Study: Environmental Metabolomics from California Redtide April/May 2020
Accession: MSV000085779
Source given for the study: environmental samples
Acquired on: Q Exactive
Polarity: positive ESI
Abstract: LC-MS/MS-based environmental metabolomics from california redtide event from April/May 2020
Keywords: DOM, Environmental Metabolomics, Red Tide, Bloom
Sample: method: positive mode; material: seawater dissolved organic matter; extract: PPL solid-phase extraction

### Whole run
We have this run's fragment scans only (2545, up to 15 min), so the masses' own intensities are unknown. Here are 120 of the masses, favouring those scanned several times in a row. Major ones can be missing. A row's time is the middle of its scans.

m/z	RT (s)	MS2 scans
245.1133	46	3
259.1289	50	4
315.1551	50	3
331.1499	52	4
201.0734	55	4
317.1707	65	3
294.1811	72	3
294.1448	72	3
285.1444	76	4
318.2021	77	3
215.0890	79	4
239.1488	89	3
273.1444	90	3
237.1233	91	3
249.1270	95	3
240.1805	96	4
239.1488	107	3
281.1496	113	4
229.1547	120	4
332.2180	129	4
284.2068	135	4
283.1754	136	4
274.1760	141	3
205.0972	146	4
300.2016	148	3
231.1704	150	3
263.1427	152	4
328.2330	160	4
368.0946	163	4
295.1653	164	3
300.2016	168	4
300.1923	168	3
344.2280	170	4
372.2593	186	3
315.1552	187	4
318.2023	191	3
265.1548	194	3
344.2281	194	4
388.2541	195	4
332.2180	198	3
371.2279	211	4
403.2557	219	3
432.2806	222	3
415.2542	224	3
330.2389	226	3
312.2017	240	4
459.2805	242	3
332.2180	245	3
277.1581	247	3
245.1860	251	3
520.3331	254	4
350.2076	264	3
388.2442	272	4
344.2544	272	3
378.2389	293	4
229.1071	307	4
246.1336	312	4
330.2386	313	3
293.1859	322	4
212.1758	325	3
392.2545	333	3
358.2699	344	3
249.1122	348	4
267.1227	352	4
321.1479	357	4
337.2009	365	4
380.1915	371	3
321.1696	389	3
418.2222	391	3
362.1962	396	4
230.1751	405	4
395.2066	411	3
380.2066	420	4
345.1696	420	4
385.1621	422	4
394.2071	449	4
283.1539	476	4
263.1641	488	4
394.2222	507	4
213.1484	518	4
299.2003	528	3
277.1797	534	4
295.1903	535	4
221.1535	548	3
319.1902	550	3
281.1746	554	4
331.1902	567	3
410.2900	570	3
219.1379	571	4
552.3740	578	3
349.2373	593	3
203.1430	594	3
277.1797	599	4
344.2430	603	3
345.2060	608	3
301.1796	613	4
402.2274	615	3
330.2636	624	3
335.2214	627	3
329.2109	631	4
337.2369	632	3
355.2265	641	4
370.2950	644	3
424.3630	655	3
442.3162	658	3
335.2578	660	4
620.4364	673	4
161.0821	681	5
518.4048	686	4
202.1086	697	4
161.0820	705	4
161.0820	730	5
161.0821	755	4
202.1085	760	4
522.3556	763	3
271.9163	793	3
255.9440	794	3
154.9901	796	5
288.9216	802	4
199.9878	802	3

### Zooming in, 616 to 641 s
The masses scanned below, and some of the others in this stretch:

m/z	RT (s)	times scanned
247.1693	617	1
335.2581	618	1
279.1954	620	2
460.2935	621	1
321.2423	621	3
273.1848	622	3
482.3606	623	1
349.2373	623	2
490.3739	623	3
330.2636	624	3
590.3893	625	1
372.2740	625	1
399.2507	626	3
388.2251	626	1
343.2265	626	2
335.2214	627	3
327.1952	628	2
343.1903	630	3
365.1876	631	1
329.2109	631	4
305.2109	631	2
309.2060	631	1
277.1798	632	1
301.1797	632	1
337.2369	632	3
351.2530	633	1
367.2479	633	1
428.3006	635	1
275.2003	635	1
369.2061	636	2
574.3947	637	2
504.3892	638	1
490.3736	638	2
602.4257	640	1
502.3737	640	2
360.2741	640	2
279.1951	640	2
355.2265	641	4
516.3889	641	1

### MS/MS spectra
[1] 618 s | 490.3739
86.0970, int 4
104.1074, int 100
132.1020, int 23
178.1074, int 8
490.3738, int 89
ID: [M+H]+ of C26H51NO7; probably LDGCC 16:0, CCCCCCCCCCCCCCCC(=O)OCC(O)COC(OCC[N+](C)(C)C)C(=O)[O-] or a near isomer.
Peak formulas, by exact mass:
  104.1074: C5H14NO+
  132.1020: C6H14NO2+
  178.1074: C7H16NO4+
  490.3738: precursor

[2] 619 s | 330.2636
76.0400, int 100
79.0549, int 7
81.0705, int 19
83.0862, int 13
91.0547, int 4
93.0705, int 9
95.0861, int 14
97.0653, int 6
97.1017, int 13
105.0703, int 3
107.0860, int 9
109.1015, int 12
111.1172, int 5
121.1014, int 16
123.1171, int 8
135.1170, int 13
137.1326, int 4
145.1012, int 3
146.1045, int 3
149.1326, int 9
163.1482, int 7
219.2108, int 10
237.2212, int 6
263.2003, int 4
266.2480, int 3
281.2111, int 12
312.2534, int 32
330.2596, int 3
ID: 3-hydroxyhexadecanoyl glycine, C18H35NO4, [M+H]+, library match (level 2). SMILES CCCCCCCCCCCCCC(O)CC(=O)NCC(=O)O The spectrum does not place double bonds or branches. (Organic acids and derivatives > Carboxylic acids and derivatives).
Peak formulas, by exact mass:
  76.0400: C2H6NO2+
  79.0549: C6H7+
  81.0705: C6H9+
  83.0862: C6H11+
  93.0705: C7H9+
  95.0861: C7H11+
  97.0653: C6H9O+
  97.1017: C7H13+
  107.0860: C8H11+
  109.1015: C8H13+
  111.1172: C8H15+
  123.1171: C9H15+
  135.1170: C10H15+
  137.1326: C10H17+ (C8H19NO4 lost)
  149.1326: C11H17+
  163.1482: C12H19+
  219.2108: C16H27+
  237.2212: C16H29O+ (C2H7NO3 lost)
  266.2480: C17H32NO+ (CH2O2 + H2O lost)
  312.2534: C18H34NO3+ (H2O lost)

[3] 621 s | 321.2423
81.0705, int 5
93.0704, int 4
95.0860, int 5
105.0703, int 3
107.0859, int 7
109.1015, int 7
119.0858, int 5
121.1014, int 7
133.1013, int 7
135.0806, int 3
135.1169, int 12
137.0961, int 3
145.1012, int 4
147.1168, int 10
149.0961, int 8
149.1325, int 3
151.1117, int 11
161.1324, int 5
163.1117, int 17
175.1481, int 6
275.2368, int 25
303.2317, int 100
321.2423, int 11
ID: Ion C20H33O3+, likely [M+H]+ of C20H32O3; structure open.
Peak formulas, by exact mass:
  81.0705: C6H9+
  93.0704: C7H9+
  95.0860: C7H11+
  107.0859: C8H11+
  109.1015: C8H13+
  119.0858: C9H11+
  135.1169: C10H15+ (C10H18O3 lost)
  147.1168: C11H15+ (C9H18O3 lost)
  149.0961: C10H13O+ (C10H20O2 lost)
  151.1117: C10H15O+ (C10H18O2 lost)
  161.1324: C12H17+ (C8H16O3 lost)
  163.1117: C11H15O+ (C9H18O2 lost)
  175.1481: C13H19+ (C7H14O3 lost)
  275.2368: C19H31O+ (CH2O2 lost)
  303.2317: C20H31O2+ (H2O lost)
  321.2423: precursor
Chance of each structure for C20H32O3 [M+H]+:
  12,15-Epoxy-13,14-dimethyloctadeca-12,14,16-trienoic acid, CC=Cc1oc(CCCCCCCCCCC(=O)O)c(C)c1C: 0.35
  6-Oxocativic acid, CC1=CC(=O)C2C(C)(C)CCCC2(C)C1CCC(C)CC(=O)O: 0.06
  none of these: 0.59

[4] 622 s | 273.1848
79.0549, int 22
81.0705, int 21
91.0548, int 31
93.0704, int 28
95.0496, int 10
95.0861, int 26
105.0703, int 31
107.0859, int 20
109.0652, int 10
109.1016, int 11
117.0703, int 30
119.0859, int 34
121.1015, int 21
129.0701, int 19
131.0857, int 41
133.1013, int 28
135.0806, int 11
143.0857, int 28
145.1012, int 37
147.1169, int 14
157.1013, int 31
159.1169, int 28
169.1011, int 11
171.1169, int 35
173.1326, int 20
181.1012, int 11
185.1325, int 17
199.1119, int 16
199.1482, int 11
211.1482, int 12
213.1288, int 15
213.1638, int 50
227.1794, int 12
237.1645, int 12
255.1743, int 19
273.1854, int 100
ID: The ion is C18H25O2+.
Peak formulas, by exact mass:
  79.0549: C6H7+ (C12H18O2 lost)
  81.0705: C6H9+ (C12H16O2 lost)
  91.0548: C7H7+ (C11H18O2 lost)
  93.0704: C7H9+ (C11H16O2 lost)
  95.0496: C6H7O+ (C12H18O lost)
  95.0861: C7H11+ (C11H14O2 lost)
  105.0703: C8H9+ (C10H16O2 lost)
  107.0859: C8H11+ (C10H14O2 lost)
  109.0652: C7H9O+ (C11H16O lost)
  109.1016: C8H13+ (C10H12O2 lost)
  117.0703: C9H9+ (C9H16O2 lost)
  119.0859: C9H11+ (C9H14O2 lost)
  129.0701: C10H9+ (C8H16O2 lost)
  143.0857: C11H11+ (C7H14O2 lost)
  147.1169: C11H15+ (C7H10O2 lost)
  157.1013: C12H13+ (C6H12O2 lost)
  159.1169: C12H15+ (C6H10O2 lost)
  169.1011: C13H13+ (C5H12O2 lost)
  171.1169: C13H15+ (C5H10O2 lost)
  173.1326: C13H17+ (C5H8O2 lost)
  185.1325: C14H17+ (C4H8O2 lost)
  199.1119: C14H15O+ (C4H10O lost)
  199.1482: C15H19+ (C3H6O2 lost)
  211.1482: C16H19+ (C2H6O2 lost)
  213.1638: C16H21+ (C2H4O2 lost)
  227.1794: C17H23+ (CH2O2 lost)
  237.1645: C18H21+ (2 H2O lost)
  255.1743: C18H23O+ (H2O lost)
  273.1854: precursor

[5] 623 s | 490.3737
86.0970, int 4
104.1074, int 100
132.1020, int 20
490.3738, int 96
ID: [M+H]+ of C26H51NO7; probably LDGCC 16:0, CCCCCCCCCCCCCCCC(=O)OCC(O)COC(OCC[N+](C)(C)C)C(=O)[O-] or a near isomer.
Peak formulas, by exact mass:
  104.1074: C5H14NO+
  132.1020: C6H14NO2+
  490.3738: precursor

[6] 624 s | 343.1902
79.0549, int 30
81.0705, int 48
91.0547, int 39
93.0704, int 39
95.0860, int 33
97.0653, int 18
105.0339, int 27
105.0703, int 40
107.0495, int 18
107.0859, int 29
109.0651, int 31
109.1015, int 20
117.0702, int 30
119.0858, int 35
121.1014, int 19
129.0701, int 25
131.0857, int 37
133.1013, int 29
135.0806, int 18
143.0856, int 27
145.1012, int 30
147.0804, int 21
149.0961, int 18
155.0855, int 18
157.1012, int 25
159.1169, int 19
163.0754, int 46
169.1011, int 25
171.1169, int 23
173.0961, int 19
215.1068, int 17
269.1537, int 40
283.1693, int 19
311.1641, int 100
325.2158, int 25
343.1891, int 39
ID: The ion is C21H27O4+.
Peak formulas, by exact mass:
  79.0549: C6H7+
  81.0705: C6H9+
  91.0547: C7H7+
  93.0704: C7H9+
  95.0860: C7H11+
  97.0653: C6H9O+
  105.0339: C7H5O+
  105.0703: C8H9+
  107.0495: C7H7O+
  107.0859: C8H11+
  109.0651: C7H9O+
  109.1015: C8H13+
  117.0702: C9H9+
  119.0858: C9H11+
  129.0701: C10H9+
  143.0856: C11H11+
  147.0804: C10H11O+ (C11H16O3 lost)
  149.0961: C10H13O+ (C11H14O3 lost)
  155.0855: C12H11+ (C9H16O4 lost)
  157.1012: C12H13+ (C9H14O4 lost)
  159.1169: C12H15+ (C9H12O4 lost)
  163.0754: C10H11O2+ (C11H16O2 lost)
  169.1011: C13H13+ (C8H14O4 lost)
  171.1169: C13H15+ (C8H12O4 lost)
  173.0961: C12H13O+ (C9H14O3 lost)
  215.1068: C14H15O2+ (C7H12O2 lost)
  269.1537: C18H21O2+ (C3H6O2 lost)
  283.1693: C19H23O2+ (C2H4O2 lost)
  311.1641: C20H23O3+ (CH4O lost)
  343.1891: precursor

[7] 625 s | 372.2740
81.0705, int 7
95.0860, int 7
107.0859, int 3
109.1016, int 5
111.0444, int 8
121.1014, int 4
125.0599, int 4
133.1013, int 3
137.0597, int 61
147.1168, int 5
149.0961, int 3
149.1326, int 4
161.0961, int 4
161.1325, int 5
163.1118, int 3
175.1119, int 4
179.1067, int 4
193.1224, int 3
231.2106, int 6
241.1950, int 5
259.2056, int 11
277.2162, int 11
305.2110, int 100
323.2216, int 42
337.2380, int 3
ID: The ion is C20H38NO5+.
Peak formulas, by exact mass:
  81.0705: C6H9+
  95.0860: C7H11+
  109.1016: C8H13+
  111.0444: C6H7O2+
  137.0597: C8H9O2+
  147.1168: C11H15+
  161.0961: C11H13O+
  161.1325: C12H17+
  231.2106: C17H27+
  241.1950: C18H25+
  259.2056: C18H27O+
  277.2162: C18H29O2+
  305.2110: C19H29O3+
  323.2216: C19H31O4+

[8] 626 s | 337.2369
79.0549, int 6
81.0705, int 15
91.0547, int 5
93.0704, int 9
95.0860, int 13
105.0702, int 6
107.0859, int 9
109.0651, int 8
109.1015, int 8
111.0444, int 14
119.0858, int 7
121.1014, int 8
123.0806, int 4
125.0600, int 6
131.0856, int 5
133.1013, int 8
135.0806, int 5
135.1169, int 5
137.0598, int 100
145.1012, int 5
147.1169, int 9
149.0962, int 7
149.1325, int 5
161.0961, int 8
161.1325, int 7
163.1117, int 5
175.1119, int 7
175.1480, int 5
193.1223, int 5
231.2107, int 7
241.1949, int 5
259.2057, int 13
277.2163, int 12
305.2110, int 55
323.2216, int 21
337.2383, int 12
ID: The ion is C20H33O4+.
Peak formulas, by exact mass:
  79.0549: C6H7+
  81.0705: C6H9+
  91.0547: C7H7+
  93.0704: C7H9+
  95.0860: C7H11+
  105.0702: C8H9+
  107.0859: C8H11+
  109.0651: C7H9O+
  109.1015: C8H13+
  111.0444: C6H7O2+
  119.0858: C9H11+
  125.0600: C7H9O2+
  135.1169: C10H15+
  137.0598: C8H9O2+
  147.1169: C11H15+ (C9H18O4 lost)
  149.0962: C10H13O+ (C10H20O3 lost)
  149.1325: C11H17+ (C9H16O4 lost)
  161.0961: C11H13O+ (C9H20O3 lost)
  161.1325: C12H17+ (C8H16O4 lost)
  163.1117: C11H15O+ (C9H18O3 lost)
  175.1119: C12H15O+ (C8H18O3 lost)
  175.1480: C13H19+ (C7H14O4 lost)
  193.1223: C12H17O2+ (C8H16O2 lost)
  231.2107: C17H27+ (C3H6O4 lost)
  241.1949: C18H25+
  259.2057: C18H27O+ (C2H6O3 lost)
  277.2163: C18H29O2+ (C2H4O2 lost)
  305.2110: C19H29O3+ (CH4O lost)
  323.2216: C19H31O4+ (CH2 lost)
  337.2383: precursor

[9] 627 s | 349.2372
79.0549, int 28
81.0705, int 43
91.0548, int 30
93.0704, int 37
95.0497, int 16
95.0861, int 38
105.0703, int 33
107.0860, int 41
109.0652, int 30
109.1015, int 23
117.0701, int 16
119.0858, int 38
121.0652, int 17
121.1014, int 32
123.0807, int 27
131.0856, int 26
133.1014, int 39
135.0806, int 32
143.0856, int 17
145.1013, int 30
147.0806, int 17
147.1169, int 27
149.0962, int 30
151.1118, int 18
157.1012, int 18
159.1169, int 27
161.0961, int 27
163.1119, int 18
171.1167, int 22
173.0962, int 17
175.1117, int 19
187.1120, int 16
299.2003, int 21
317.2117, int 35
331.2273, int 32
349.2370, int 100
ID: The ion is C21H33O4+.
Peak formulas, by exact mass:
  79.0549: C6H7+
  81.0705: C6H9+
  91.0548: C7H7+
  93.0704: C7H9+
  95.0497: C6H7O+
  95.0861: C7H11+
  105.0703: C8H9+
  107.0860: C8H11+
  109.0652: C7H9O+
  109.1015: C8H13+
  117.0701: C9H9+
  119.0858: C9H11+
  121.0652: C8H9O+
  143.0856: C11H11+
  147.0806: C10H11O+
  147.1169: C11H15+
  149.0962: C10H13O+
  151.1118: C10H15O+ (C11H18O3 lost)
  157.1012: C12H13+ (C9H20O4 lost)
  159.1169: C12H15+ (C9H18O4 lost)
  161.0961: C11H13O+ (C10H20O3 lost)
  163.1119: C11H15O+ (C10H18O3 lost)
  171.1167: C13H15+ (C8H18O4 lost)
  173.0962: C12H13O+ (C9H20O3 lost)
  175.1117: C12H15O+ (C9H18O3 lost)
  187.1120: C13H15O+ (C8H18O3 lost)
  299.2003: C20H27O2+
  317.2117: C20H29O3+ (CH4O lost)
  331.2273: C21H31O3+ (H2O lost)
  349.2370: precursor

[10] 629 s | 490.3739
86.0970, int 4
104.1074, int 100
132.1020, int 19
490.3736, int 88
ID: [M+H]+ of C26H51NO7; probably LDGCC 16:0, CCCCCCCCCCCCCCCC(=O)OCC(O)COC(OCC[N+](C)(C)C)C(=O)[O-] or a near isomer.
Peak formulas, by exact mass:
  104.1074: C5H14NO+
  132.1020: C6H14NO2+
  490.3736: precursor

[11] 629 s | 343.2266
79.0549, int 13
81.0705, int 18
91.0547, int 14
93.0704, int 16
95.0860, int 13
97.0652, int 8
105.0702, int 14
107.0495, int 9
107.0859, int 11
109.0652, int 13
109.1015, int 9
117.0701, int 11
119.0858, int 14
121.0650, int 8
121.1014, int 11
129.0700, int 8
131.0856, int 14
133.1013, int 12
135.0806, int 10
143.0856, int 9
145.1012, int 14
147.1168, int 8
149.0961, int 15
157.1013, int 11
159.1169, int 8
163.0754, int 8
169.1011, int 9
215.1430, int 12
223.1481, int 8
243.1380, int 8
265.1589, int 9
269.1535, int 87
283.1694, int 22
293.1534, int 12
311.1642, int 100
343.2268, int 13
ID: The ion is C22H31O3+.
Peak formulas, by exact mass:
  79.0549: C6H7+
  81.0705: C6H9+
  91.0547: C7H7+
  93.0704: C7H9+
  95.0860: C7H11+
  97.0652: C6H9O+
  105.0702: C8H9+
  107.0495: C7H7O+
  107.0859: C8H11+
  109.0652: C7H9O+
  109.1015: C8H13+
  117.0701: C9H9+
  119.0858: C9H11+
  121.0650: C8H9O+
  129.0700: C10H9+
  143.0856: C11H11+
  147.1168: C11H15+ (C11H16O3 lost)
  149.0961: C10H13O+ (C12H18O2 lost)
  157.1013: C12H13+ (C10H18O3 lost)
  159.1169: C12H15+ (C10H16O3 lost)
  163.0754: C10H11O2+ (C12H20O lost)
  169.1011: C13H13+ (C9H18O3 lost)
  215.1430: C15H19O+ (C7H12O2 lost)
  223.1481: C17H19+ (C5H12O3 lost)
  243.1380: C16H19O2+ (C6H12O lost)
  265.1589: C19H21O+
  269.1535: C18H21O2+ (C4H10O lost)
  283.1694: C19H23O2+ (C3H8O lost)
  343.2268: precursor

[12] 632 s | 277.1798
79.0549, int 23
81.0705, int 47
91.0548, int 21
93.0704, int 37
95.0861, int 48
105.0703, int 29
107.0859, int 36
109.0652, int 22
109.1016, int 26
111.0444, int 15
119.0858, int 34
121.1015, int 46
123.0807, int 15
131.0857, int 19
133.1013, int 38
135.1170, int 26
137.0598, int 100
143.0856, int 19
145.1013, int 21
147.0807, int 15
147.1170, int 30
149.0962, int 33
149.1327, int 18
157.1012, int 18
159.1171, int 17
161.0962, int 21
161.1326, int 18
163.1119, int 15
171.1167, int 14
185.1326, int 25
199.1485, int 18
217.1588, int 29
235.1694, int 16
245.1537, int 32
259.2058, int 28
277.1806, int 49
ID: The ion is C17H25O3+.
Peak formulas, by exact mass:
  79.0549: C6H7+ (C11H18O3 lost)
  81.0705: C6H9+ (C11H16O3 lost)
  91.0548: C7H7+ (C10H18O3 lost)
  93.0704: C7H9+ (C10H16O3 lost)
  95.0861: C7H11+ (C10H14O3 lost)
  105.0703: C8H9+ (C9H16O3 lost)
  107.0859: C8H11+ (C9H14O3 lost)
  109.0652: C7H9O+ (C10H16O2 lost)
  109.1016: C8H13+ (C9H12O3 lost)
  111.0444: C6H7O2+ (C11H18O lost)
  119.0858: C9H11+ (C8H14O3 lost)
  135.1170: C10H15+ (C7H10O3 lost)
  137.0598: C8H9O2+ (C9H16O lost)
  143.0856: C11H11+ (C6H14O3 lost)
  147.0807: C10H11O+ (C7H14O2 lost)
  147.1170: C11H15+ (C6H10O3 lost)
  149.0962: C10H13O+ (C7H12O2 lost)
  149.1327: C11H17+ (C6H8O3 lost)
  157.1012: C12H13+ (C5H12O3 lost)
  159.1171: C12H15+ (C5H10O3 lost)
  161.0962: C11H13O+ (C6H12O2 lost)
  161.1326: C12H17+ (C5H8O3 lost)
  163.1119: C11H15O+ (C6H10O2 lost)
  171.1167: C13H15+ (C4H10O3 lost)
  185.1326: C14H17+ (C3H8O3 lost)
  199.1485: C15H19+ (C2H6O3 lost)
  217.1588: C15H21O+ (C2H4O2 lost)
  235.1694: C15H23O2+ (C2H2O lost)
  245.1537: C16H21O2+ (CH4O lost)
  277.1806: precursor

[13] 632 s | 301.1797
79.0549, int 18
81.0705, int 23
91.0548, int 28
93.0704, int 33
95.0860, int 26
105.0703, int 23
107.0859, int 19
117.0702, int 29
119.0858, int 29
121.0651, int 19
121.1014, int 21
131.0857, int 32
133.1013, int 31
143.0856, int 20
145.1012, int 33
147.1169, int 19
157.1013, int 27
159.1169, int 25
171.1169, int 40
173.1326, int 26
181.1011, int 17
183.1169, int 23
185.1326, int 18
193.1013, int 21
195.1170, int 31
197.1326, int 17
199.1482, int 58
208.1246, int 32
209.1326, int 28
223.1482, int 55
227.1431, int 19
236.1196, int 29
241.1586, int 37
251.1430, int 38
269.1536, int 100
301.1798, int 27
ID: The ion is C19H25O3+.
Peak formulas, by exact mass:
  79.0549: C6H7+
  81.0705: C6H9+
  91.0548: C7H7+
  93.0704: C7H9+
  95.0860: C7H11+
  105.0703: C8H9+ (C11H16O3 lost)
  107.0859: C8H11+ (C11H14O3 lost)
  117.0702: C9H9+ (C10H16O3 lost)
  119.0858: C9H11+ (C10H14O3 lost)
  121.0651: C8H9O+ (C11H16O2 lost)
  143.0856: C11H11+ (C8H14O3 lost)
  147.1169: C11H15+ (C8H10O3 lost)
  157.1013: C12H13+ (C7H12O3 lost)
  159.1169: C12H15+ (C7H10O3 lost)
  171.1169: C13H15+ (C6H10O3 lost)
  173.1326: C13H17+ (C6H8O3 lost)
  181.1011: C14H13+ (C5H12O3 lost)
  183.1169: C14H15+ (C5H10O3 lost)
  185.1326: C14H17+ (C5H8O3 lost)
  195.1170: C15H15+ (C4H10O3 lost)
  197.1326: C15H17+ (C4H8O3 lost)
  199.1482: C15H19+ (C4H6O3 lost)
  208.1246: C16H16+•
  209.1326: C16H17+ (C3H8O3 lost)
  223.1482: C17H19+ (C2H6O3 lost)
  227.1431: C16H19O+ (C3H6O2 lost)
  236.1196: C17H16O+•
  241.1586: C17H21O+ (C2H4O2 lost)
  251.1430: C18H19O+
  269.1536: C18H21O2+ (CH4O lost)
  301.1798: precursor

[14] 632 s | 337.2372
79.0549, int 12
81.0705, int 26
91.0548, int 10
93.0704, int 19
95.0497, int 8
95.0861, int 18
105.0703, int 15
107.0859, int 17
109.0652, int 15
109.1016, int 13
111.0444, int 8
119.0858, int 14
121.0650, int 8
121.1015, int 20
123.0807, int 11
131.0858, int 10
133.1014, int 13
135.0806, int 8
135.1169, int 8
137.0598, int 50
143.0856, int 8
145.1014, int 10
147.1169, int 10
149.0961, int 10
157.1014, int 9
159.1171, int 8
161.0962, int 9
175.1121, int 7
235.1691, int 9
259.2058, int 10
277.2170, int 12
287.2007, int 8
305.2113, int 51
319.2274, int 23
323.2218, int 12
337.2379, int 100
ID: The ion is C20H33O4+.
Peak formulas, by exact mass:
  79.0549: C6H7+
  81.0705: C6H9+
  91.0548: C7H7+
  93.0704: C7H9+
  95.0497: C6H7O+
  95.0861: C7H11+
  105.0703: C8H9+
  107.0859: C8H11+
  109.0652: C7H9O+
  109.1016: C8H13+
  111.0444: C6H7O2+
  119.0858: C9H11+
  121.0650: C8H9O+
  135.1169: C10H15+
  137.0598: C8H9O2+
  143.0856: C11H11+
  147.1169: C11H15+ (C9H18O4 lost)
  149.0961: C10H13O+ (C10H20O3 lost)
  157.1014: C12H13+
  159.1171: C12H15+ (C8H18O4 lost)
  161.0962: C11H13O+ (C9H20O3 lost)
  175.1121: C12H15O+ (C8H18O3 lost)
  235.1691: C15H23O2+ (C5H10O2 lost)
  259.2058: C18H27O+ (C2H6O3 lost)
  277.2170: C18H29O2+ (C2H4O2 lost)
  287.2007: C19H27O2+
  305.2113: C19H29O3+ (CH4O lost)
  319.2274: C20H31O3+ (H2O lost)
  323.2218: C19H31O4+ (CH2 lost)
  337.2379: precursor

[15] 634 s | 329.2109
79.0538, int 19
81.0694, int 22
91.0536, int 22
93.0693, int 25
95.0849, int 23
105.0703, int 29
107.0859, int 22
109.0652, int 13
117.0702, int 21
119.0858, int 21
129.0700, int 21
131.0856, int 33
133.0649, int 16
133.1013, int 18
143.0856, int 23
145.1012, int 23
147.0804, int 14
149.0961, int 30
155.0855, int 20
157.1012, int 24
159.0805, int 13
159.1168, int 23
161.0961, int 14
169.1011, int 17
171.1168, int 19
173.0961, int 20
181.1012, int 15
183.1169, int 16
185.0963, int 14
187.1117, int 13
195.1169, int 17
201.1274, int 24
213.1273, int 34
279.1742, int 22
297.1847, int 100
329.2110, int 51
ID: The ion is C21H29O3+.
Peak formulas, by exact mass:
  79.0538: C6H7+
  81.0694: C6H9+
  91.0536: C7H7+
  93.0693: C7H9+
  95.0849: C7H11+
  105.0703: C8H9+
  107.0859: C8H11+
  109.0652: C7H9O+
  117.0702: C9H9+
  119.0858: C9H11+
  129.0700: C10H9+
  133.0649: C9H9O+ (C12H20O2 lost)
  143.0856: C11H11+ (C10H18O3 lost)
  147.0804: C10H11O+ (C11H18O2 lost)
  149.0961: C10H13O+ (C11H16O2 lost)
  155.0855: C12H11+ (C9H18O3 lost)
  157.1012: C12H13+ (C9H16O3 lost)
  159.0805: C11H11O+ (C10H18O2 lost)
  159.1168: C12H15+ (C9H14O3 lost)
  161.0961: C11H13O+ (C10H16O2 lost)
  169.1011: C13H13+ (C8H16O3 lost)
  171.1168: C13H15+ (C8H14O3 lost)
  173.0961: C12H13O+ (C9H16O2 lost)
  181.1012: C14H13+ (C7H16O3 lost)
  183.1169: C14H15+ (C7H14O3 lost)
  185.0963: C13H13O+ (C8H16O2 lost)
  187.1117: C13H15O+ (C8H14O2 lost)
  195.1169: C15H15+ (C6H14O3 lost)
  201.1274: C14H17O+ (C7H12O2 lost)
  213.1273: C15H17O+ (C6H12O2 lost)
  279.1742: C20H23O+
  297.1847: C20H25O2+ (CH4O lost)
  329.2110: precursor

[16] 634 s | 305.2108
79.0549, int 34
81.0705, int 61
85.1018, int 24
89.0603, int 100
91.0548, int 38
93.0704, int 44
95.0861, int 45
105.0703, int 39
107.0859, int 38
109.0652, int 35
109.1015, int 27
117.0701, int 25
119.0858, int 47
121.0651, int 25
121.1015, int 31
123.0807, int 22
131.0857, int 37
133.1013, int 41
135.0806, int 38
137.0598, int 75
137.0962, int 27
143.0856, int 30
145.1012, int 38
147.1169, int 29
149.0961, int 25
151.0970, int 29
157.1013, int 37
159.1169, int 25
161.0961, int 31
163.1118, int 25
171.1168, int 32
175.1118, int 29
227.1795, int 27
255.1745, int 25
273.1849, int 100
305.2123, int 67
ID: The ion is C19H29O3+.
Peak formulas, by exact mass:
  79.0549: C6H7+
  81.0705: C6H9+
  85.1018: C6H13+
  91.0548: C7H7+
  93.0704: C7H9+
  95.0861: C7H11+
  105.0703: C8H9+
  107.0859: C8H11+ (C11H18O3 lost)
  109.0652: C7H9O+ (C12H20O2 lost)
  109.1015: C8H13+ (C11H16O3 lost)
  117.0701: C9H9+ (C10H20O3 lost)
  119.0858: C9H11+ (C10H18O3 lost)
  121.0651: C8H9O+ (C11H20O2 lost)
  137.0598: C8H9O2+ (C11H20O lost)
  137.0962: C9H13O+ (C10H16O2 lost)
  143.0856: C11H11+ (C8H18O3 lost)
  147.1169: C11H15+ (C8H14O3 lost)
  149.0961: C10H13O+ (C9H16O2 lost)
  157.1013: C12H13+ (C7H16O3 lost)
  159.1169: C12H15+ (C7H14O3 lost)
  161.0961: C11H13O+ (C8H16O2 lost)
  163.1118: C11H15O+ (C8H14O2 lost)
  171.1168: C13H15+ (C6H14O3 lost)
  175.1118: C12H15O+ (C7H14O2 lost)
  227.1795: C17H23+ (C2H6O3 lost)
  255.1745: C18H23O+
  273.1849: C18H25O2+ (CH4O lost)
  305.2123: precursor

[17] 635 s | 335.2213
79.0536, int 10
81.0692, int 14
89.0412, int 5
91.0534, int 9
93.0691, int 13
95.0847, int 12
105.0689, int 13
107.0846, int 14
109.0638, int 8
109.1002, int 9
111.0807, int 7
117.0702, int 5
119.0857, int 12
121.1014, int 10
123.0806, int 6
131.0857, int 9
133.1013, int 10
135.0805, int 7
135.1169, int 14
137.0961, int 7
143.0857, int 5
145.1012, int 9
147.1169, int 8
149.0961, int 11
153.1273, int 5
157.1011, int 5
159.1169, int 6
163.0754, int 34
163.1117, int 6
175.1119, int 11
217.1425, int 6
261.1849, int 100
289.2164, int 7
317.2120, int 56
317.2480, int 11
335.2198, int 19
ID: The ion is C20H31O4+.
Peak formulas, by exact mass:
  79.0536: C6H7+
  81.0692: C6H9+
  91.0534: C7H7+
  93.0691: C7H9+
  95.0847: C7H11+
  111.0807: C7H11O+
  117.0702: C9H9+
  119.0857: C9H11+
  135.1169: C10H15+
  137.0961: C9H13O+ (C11H18O3 lost)
  143.0857: C11H11+ (C9H20O4 lost)
  147.1169: C11H15+ (C9H16O4 lost)
  149.0961: C10H13O+ (C10H18O3 lost)
  153.1273: C10H17O+ (C10H14O3 lost)
  157.1011: C12H13+ (C8H18O4 lost)
  159.1169: C12H15+ (C8H16O4 lost)
  163.0754: C10H11O2+ (C10H20O2 lost)
  163.1117: C11H15O+ (C9H16O3 lost)
  175.1119: C12H15O+ (C8H16O3 lost)
  261.1849: C17H25O2+ (C3H6O2 lost)
  289.2164: C19H29O2+ (CH2O2 lost)
  317.2120: C20H29O3+ (H2O lost)
  335.2198: precursor

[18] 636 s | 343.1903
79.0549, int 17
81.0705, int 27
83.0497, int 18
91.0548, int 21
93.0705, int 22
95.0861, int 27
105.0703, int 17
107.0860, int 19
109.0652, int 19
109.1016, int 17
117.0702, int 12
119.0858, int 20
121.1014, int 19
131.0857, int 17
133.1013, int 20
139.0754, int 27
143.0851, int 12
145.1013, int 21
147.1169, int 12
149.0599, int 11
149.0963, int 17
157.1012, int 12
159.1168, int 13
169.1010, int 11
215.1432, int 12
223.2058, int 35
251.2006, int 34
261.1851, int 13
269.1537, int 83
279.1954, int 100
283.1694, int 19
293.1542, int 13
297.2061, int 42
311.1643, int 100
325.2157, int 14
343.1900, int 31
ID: The ion is C21H27O4+.
Peak formulas, by exact mass:
  79.0549: C6H7+
  81.0705: C6H9+
  83.0497: C5H7O+
  91.0548: C7H7+
  93.0705: C7H9+
  95.0861: C7H11+
  105.0703: C8H9+
  107.0860: C8H11+
  109.0652: C7H9O+
  109.1016: C8H13+
  117.0702: C9H9+
  119.0858: C9H11+
  139.0754: C8H11O2+
  143.0851: C11H11+
  147.1169: C11H15+ (C10H12O4 lost)
  149.0599: C9H9O2+ (C12H18O2 lost)
  149.0963: C10H13O+ (C11H14O3 lost)
  157.1012: C12H13+ (C9H14O4 lost)
  159.1168: C12H15+ (C9H12O4 lost)
  169.1010: C13H13+ (C8H14O4 lost)
  215.1432: C15H19O+ (C6H8O3 lost)
  261.1851: C17H25O2+ (C4H2O2 lost)
  269.1537: C18H21O2+ (C3H6O2 lost)
  283.1694: C19H23O2+ (C2H4O2 lost)
  293.1542: C20H21O2+
  311.1643: C20H23O3+ (CH4O lost)
  343.1900: precursor

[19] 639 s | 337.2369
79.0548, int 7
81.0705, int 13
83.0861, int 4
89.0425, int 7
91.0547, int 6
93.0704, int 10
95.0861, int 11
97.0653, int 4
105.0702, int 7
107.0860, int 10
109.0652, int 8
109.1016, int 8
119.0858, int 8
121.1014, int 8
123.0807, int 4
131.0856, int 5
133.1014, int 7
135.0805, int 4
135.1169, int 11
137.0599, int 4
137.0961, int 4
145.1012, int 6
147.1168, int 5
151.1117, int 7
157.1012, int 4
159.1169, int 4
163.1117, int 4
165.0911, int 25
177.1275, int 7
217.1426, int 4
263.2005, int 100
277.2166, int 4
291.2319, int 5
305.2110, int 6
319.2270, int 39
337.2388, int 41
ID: Ion C20H33O4+, likely [M+H]+ of C20H32O4; structure open.
Peak formulas, by exact mass:
  79.0548: C6H7+
  81.0705: C6H9+
  91.0547: C7H7+
  93.0704: C7H9+
  95.0861: C7H11+
  97.0653: C6H9O+
  105.0702: C8H9+
  107.0860: C8H11+
  109.0652: C7H9O+
  109.1016: C8H13+
  119.0858: C9H11+
  135.1169: C10H15+
  137.0599: C8H9O2+
  147.1168: C11H15+ (C9H18O4 lost)
  151.1117: C10H15O+ (C10H18O3 lost)
  165.0911: C10H13O2+ (C10H20O2 lost)
  177.1275: C12H17O+ (C8H16O3 lost)
  263.2005: C17H27O2+ (C3H6O2 lost)
  291.2319: C19H31O2+ (CH2O2 lost)
  305.2110: C19H29O3+ (CH4O lost)
  319.2270: C20H31O3+ (H2O lost)
  337.2388: precursor

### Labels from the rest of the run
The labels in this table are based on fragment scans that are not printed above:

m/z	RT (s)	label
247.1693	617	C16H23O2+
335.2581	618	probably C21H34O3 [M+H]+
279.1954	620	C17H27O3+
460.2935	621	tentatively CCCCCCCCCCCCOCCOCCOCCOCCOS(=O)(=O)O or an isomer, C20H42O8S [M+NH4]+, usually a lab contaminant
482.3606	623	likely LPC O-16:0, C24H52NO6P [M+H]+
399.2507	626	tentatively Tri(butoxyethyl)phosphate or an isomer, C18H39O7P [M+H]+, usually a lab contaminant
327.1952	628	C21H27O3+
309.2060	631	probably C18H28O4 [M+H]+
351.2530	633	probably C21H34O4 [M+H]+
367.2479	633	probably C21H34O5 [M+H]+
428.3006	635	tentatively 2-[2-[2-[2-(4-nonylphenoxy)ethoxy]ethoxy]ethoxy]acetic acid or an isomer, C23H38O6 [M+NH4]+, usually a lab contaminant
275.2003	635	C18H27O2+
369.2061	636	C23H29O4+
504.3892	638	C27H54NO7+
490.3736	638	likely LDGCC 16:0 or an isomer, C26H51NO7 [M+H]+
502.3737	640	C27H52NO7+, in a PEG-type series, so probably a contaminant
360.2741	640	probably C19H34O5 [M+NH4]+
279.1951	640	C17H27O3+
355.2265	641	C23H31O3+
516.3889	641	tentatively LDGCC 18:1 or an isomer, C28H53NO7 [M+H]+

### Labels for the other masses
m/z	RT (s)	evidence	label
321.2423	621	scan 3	probably C20H32O3 [M+H]+
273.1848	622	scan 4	C18H25O2+
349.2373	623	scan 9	C21H33O4+
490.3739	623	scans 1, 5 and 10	likely LDGCC 16:0 or an isomer, C26H51NO7 [M+H]+
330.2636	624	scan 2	putatively 3-hydroxyhexadecanoyl glycine or an isomer, C18H35NO4 [M+H]+
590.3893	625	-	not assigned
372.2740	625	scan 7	C20H38NO5+
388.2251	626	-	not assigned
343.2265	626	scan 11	C22H31O3+
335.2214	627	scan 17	C20H31O4+
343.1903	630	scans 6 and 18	C21H27O4+
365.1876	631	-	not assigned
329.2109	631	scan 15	C21H29O3+
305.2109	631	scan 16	C19H29O3+
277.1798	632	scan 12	C17H25O3+
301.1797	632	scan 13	C19H25O3+
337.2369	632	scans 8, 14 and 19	probably C20H32O4 [M+H]+
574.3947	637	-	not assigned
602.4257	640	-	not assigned